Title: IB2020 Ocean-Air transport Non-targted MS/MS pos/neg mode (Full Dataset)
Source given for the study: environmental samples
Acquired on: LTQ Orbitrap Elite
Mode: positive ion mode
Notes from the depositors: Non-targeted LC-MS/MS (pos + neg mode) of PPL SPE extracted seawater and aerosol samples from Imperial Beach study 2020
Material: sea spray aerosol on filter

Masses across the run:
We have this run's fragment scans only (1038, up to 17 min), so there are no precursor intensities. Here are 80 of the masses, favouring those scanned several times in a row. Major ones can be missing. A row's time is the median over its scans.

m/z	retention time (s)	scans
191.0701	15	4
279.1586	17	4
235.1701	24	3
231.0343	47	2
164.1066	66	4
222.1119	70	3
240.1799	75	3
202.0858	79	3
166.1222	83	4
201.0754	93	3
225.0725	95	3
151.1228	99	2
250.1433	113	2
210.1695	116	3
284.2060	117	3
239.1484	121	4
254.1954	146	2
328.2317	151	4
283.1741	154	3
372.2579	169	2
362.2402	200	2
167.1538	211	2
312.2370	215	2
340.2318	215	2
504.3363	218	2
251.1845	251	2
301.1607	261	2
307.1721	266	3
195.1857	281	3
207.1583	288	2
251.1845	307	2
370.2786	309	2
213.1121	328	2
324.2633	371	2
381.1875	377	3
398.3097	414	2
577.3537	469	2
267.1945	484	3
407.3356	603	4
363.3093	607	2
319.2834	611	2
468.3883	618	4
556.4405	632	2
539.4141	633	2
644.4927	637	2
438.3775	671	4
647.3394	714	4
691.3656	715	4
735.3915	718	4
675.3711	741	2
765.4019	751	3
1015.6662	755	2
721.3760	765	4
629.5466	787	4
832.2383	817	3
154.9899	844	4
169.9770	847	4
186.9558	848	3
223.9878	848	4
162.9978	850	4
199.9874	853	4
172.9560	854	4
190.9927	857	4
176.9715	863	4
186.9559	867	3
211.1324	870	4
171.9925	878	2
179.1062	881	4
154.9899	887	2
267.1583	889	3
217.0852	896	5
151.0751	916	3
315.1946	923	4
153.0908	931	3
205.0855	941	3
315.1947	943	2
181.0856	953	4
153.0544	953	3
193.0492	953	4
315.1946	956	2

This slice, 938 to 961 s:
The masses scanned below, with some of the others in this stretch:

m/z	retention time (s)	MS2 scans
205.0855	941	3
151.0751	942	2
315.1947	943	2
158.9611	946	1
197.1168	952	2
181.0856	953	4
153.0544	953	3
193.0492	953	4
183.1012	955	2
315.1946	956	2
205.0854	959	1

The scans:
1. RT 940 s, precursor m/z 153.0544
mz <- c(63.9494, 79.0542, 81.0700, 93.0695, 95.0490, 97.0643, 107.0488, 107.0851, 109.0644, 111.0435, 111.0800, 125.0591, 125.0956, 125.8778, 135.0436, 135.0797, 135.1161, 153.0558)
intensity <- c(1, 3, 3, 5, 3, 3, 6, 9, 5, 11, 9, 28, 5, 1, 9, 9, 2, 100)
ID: Ion C8H9O3+, likely [M+H]+ of C8H8O3; structure open.
Peaks: 79.0542 C6H7+ (loss of C2H2O3); 81.0700 C6H9+ (loss of C2O3); 95.0490 C6H7O+ (loss of C2H2O2); 97.0643 C6H9O+ (loss of C2O2); 107.0488 C7H7O+ (loss of CH2O2); 109.0644 C7H9O+ (loss of CO2); 111.0435 C6H7O2+ (loss of C2H2O); 125.0591 C7H9O2+ (loss of CO); 135.0436 C8H7O2+ (loss of H2O); 153.0558 precursor
Ranked candidates for C8H8O3 [M+H]+: Tetrahydrophthalic anhydride, O=C1OC(=O)C2CC=CCC12: 0.07; 3-(2-methylprop-2-enyl)furan-2,5-dione, C=C(C)CC1=CC(=O)OC1=O: 0.06; 3-methyl-5-(2-oxopropylidene)furan-2-one, CC(=O)C=C1C=C(C)C(=O)O1: 0.05; not listed: 0.82

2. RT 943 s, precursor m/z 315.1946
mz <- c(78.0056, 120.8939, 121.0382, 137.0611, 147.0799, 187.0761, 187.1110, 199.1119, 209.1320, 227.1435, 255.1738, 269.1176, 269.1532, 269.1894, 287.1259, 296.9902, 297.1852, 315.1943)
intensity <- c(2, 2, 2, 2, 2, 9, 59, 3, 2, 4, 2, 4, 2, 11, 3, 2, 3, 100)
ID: [M+H]+ of C20H26O3; best candidate, uncertain: CC(C)c1ccc2c(c1)C(=O)CC1C(C)(C(=O)O)CCCC21C. Class: Prenol lipids. A better scan would help confirm this.
Peaks: 187.1110 C13H15O+; 199.1119 C14H15O+; 269.1532 C18H21O2+ (loss of C2H6O); 269.1894 C19H25O+ (loss of CH2O2); 315.1943 precursor
Ranked candidates for C20H26O3 [M+H]+: CC(C)c1ccc2c(c1)C(=O)CC1C(C)(C(=O)O)CCCC21C: 0.67; CC(C)c1ccc2c(c1)CC(=O)C1C(C)(C(=O)O)CCCC21C: 0.05; CC(C)c1ccc2c(c1)C(=O)CC1C(C)(OC=O)CCCC21C: 0.04; CC(C)c1ccc2c(c1)C(=O)CC1(C)C(C(=O)O)CCCC21C: 0.03; not listed: 0.21

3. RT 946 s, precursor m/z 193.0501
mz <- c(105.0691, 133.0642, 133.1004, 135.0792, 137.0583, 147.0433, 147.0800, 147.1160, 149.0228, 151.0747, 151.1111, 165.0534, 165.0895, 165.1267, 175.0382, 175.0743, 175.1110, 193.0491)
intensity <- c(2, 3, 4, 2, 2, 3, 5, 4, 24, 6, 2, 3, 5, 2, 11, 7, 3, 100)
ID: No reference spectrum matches. No formula scored well. Low-mass fragments fit 105.0691 C8H9+.

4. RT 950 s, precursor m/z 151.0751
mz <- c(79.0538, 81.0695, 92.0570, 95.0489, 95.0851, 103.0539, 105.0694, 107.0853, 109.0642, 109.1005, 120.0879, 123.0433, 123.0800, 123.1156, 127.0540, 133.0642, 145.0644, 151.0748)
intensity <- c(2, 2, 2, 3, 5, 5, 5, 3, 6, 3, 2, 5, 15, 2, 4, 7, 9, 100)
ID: Ion formula C9H11O2+; adduct and structure open.
Peaks: 79.0538 C6H7+ (loss of C3H4O2); 81.0695 C6H9+ (loss of C3H2O2); 95.0489 C6H7O+ (loss of C3H4O); 95.0851 C7H11+ (loss of C2O2); 103.0539 C8H7+ (loss of CH4O2); 105.0694 C8H9+ (loss of CH2O2); 107.0853 C8H11+ (loss of CO2); 109.0642 C7H9O+ (loss of C2H2O); 123.0433 C7H7O2+ (loss of C2H4); 123.0800 C8H11O+ (loss of CO); 133.0642 C9H9O+ (loss of H2O); 151.0748 precursor

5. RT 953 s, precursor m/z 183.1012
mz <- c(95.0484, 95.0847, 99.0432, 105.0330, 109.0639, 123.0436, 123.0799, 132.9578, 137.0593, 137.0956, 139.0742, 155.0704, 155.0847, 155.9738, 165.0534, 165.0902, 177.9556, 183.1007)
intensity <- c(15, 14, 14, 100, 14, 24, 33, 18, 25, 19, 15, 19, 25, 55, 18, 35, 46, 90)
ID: Ion C10H15O3+, likely [M+H]+ of C10H14O3; structure open.
Peaks: 95.0484 C6H7O+ (loss of C4H8O2); 95.0847 C7H11+ (loss of C3H4O3); 99.0432 C5H7O2+ (loss of C5H8O); 105.0330 C7H5O+; 109.0639 C7H9O+ (loss of C3H6O2); 123.0436 C7H7O2+ (loss of C3H8O); 123.0799 C8H11O+ (loss of C2H4O2); 137.0593 C8H9O2+ (loss of C2H6O); 137.0956 C9H13O+ (loss of CH2O2); 139.0742 C8H11O2+ (loss of C2H4O); 155.0704 C8H11O3+ (loss of C2H4); 165.0902 C10H13O2+ (loss of H2O); 183.1007 precursor

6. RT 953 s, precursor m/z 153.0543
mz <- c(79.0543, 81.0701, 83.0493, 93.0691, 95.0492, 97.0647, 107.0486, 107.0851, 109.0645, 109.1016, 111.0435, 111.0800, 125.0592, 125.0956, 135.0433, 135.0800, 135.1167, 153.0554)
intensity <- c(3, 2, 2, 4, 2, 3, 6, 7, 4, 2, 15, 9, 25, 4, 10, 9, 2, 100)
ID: Ion formula C8H9O3+; adduct and structure open.
Peaks: 79.0543 C6H7+ (loss of C2H2O3); 81.0701 C6H9+ (loss of C2O3); 83.0493 C5H7O+ (loss of C3H2O2); 95.0492 C6H7O+ (loss of C2H2O2); 97.0647 C6H9O+ (loss of C2O2); 107.0486 C7H7O+ (loss of CH2O2); 109.0645 C7H9O+ (loss of CO2); 111.0435 C6H7O2+ (loss of C2H2O); 125.0592 C7H9O2+ (loss of CO); 135.0433 C8H7O2+ (loss of H2O); 153.0554 precursor

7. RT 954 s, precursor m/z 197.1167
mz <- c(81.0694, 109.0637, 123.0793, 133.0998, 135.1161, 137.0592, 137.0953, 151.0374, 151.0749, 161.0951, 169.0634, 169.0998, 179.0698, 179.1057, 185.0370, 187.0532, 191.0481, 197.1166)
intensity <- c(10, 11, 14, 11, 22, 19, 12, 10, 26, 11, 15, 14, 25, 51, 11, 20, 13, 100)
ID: Ion C11H17O3+, likely [M+H]+ of C11H16O3; structure open.
Peaks: 81.0694 C6H9+; 109.0637 C7H9O+ (loss of C4H8O2); 123.0793 C8H11O+ (loss of C3H6O2); 133.0998 C10H13+ (loss of CH2O2 + H2O); 135.1161 C10H15+ (loss of CH2O3); 137.0592 C8H9O2+ (loss of C3H8O); 137.0953 C9H13O+ (loss of C2H4O2); 151.0749 C9H11O2+ (loss of C2H6O); 161.0951 C11H13O+ (loss of 2 H2O); 179.1057 C11H15O2+ (loss of H2O); 197.1166 precursor
Ranked candidates for C11H16O3 [M+H]+: Loliolide, CC1(C)CC(O)CC2(C)OC(=O)C=C12: 0.44; not listed: 0.56

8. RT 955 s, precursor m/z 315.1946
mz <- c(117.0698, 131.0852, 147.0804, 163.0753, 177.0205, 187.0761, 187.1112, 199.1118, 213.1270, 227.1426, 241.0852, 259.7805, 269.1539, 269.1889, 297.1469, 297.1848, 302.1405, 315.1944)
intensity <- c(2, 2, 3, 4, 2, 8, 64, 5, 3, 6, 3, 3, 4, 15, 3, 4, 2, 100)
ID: [M+H]+ of C20H26O3; best candidate, uncertain: CC(C)c1ccc2c(c1)C(=O)CC1C(C)(C(=O)O)CCCC21C.
Peaks: 147.0804 C10H11O+; 163.0753 C10H11O2+; 187.1112 C13H15O+; 199.1118 C14H15O+; 213.1270 C15H17O+; 227.1426 C16H19O+ (loss of C4H8O2); 269.1889 C19H25O+ (loss of CH2O2); 315.1944 precursor
Ranked candidates for C20H26O3 [M+H]+: CC(C)c1ccc2c(c1)C(=O)CC1C(C)(C(=O)O)CCCC21C: 0.57; CC(C)c1ccc2c(c1)C(=O)CC1C(C)(OC=O)CCCC21C: 0.09; CC(C)c1cc2c(cc1O)C1(C)CCCC3(C)C(=O)OC(C2)C31: 0.05; CC(C)c1ccc2c(c1)C(=O)CC1(C)C(C(=O)O)CCCC21C: 0.04; not listed: 0.25

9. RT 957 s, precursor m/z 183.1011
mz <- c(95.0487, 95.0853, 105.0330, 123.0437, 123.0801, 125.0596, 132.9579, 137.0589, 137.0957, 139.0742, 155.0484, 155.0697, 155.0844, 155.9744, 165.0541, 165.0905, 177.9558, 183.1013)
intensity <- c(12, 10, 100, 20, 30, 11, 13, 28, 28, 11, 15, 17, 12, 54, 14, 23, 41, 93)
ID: Ion C10H15O3+, likely [M+H]+ of C10H14O3; structure open.
Peaks: 95.0487 C6H7O+ (loss of C4H8O2); 95.0853 C7H11+ (loss of C3H4O3); 105.0330 C7H5O+; 123.0437 C7H7O2+ (loss of C3H8O); 123.0801 C8H11O+ (loss of C2H4O2); 125.0596 C7H9O2+ (loss of C3H6O); 137.0589 C8H9O2+ (loss of C2H6O); 137.0957 C9H13O+ (loss of CH2O2); 139.0742 C8H11O2+ (loss of C2H4O); 155.0697 C8H11O3+ (loss of C2H4); 165.0905 C10H13O2+ (loss of H2O); 183.1013 precursor

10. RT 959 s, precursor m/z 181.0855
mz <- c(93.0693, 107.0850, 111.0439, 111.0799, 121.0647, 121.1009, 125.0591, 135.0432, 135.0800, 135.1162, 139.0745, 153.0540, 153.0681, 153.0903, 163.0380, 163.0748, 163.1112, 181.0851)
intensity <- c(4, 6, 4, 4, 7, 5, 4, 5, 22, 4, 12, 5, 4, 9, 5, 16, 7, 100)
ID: Ion C10H13O3+, likely [M+H]+ of C10H12O3; structure open.
Peaks: 93.0693 C7H9+ (loss of C3H4O3); 107.0850 C8H11+ (loss of C2H2O3); 111.0439 C6H7O2+ (loss of C4H6O); 111.0799 C7H11O+ (loss of C3H2O2); 121.0647 C8H9O+ (loss of C2H4O2); 125.0591 C7H9O2+ (loss of C3H4O); 135.0432 C8H7O2+ (loss of C2H6O); 135.0800 C9H11O+ (loss of CH2O2); 139.0745 C8H11O2+ (loss of C2H2O); 153.0540 C8H9O3+ (loss of C2H4); 153.0903 C9H13O2+ (loss of CO); 163.0748 C10H11O2+ (loss of H2O); 181.0851 precursor

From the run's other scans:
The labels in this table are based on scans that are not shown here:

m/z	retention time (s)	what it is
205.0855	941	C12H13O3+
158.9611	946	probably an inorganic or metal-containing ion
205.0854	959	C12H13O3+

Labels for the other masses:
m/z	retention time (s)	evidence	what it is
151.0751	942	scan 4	C9H11O2+
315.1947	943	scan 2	tentatively CC(C)c1ccc2c(c1)C(=O)CC1C(C)(C(=O)O)CCCC21C, C20H26O3 [M+H]+
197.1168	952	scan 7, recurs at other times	probably C11H16O3 [M+H]+ (perhaps background, or a peak's tail)
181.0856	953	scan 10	probably C10H12O3 [M+H]+
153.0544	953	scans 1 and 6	probably C8H8O3 [M+H]+
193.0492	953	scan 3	unknown
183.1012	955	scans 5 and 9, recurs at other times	probably C10H14O3 [M+H]+ (perhaps background, or a peak's tail)
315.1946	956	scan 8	tentatively CC(C)c1ccc2c(c1)C(=O)CC1C(C)(C(=O)O)CCCC21C, C20H26O3 [M+H]+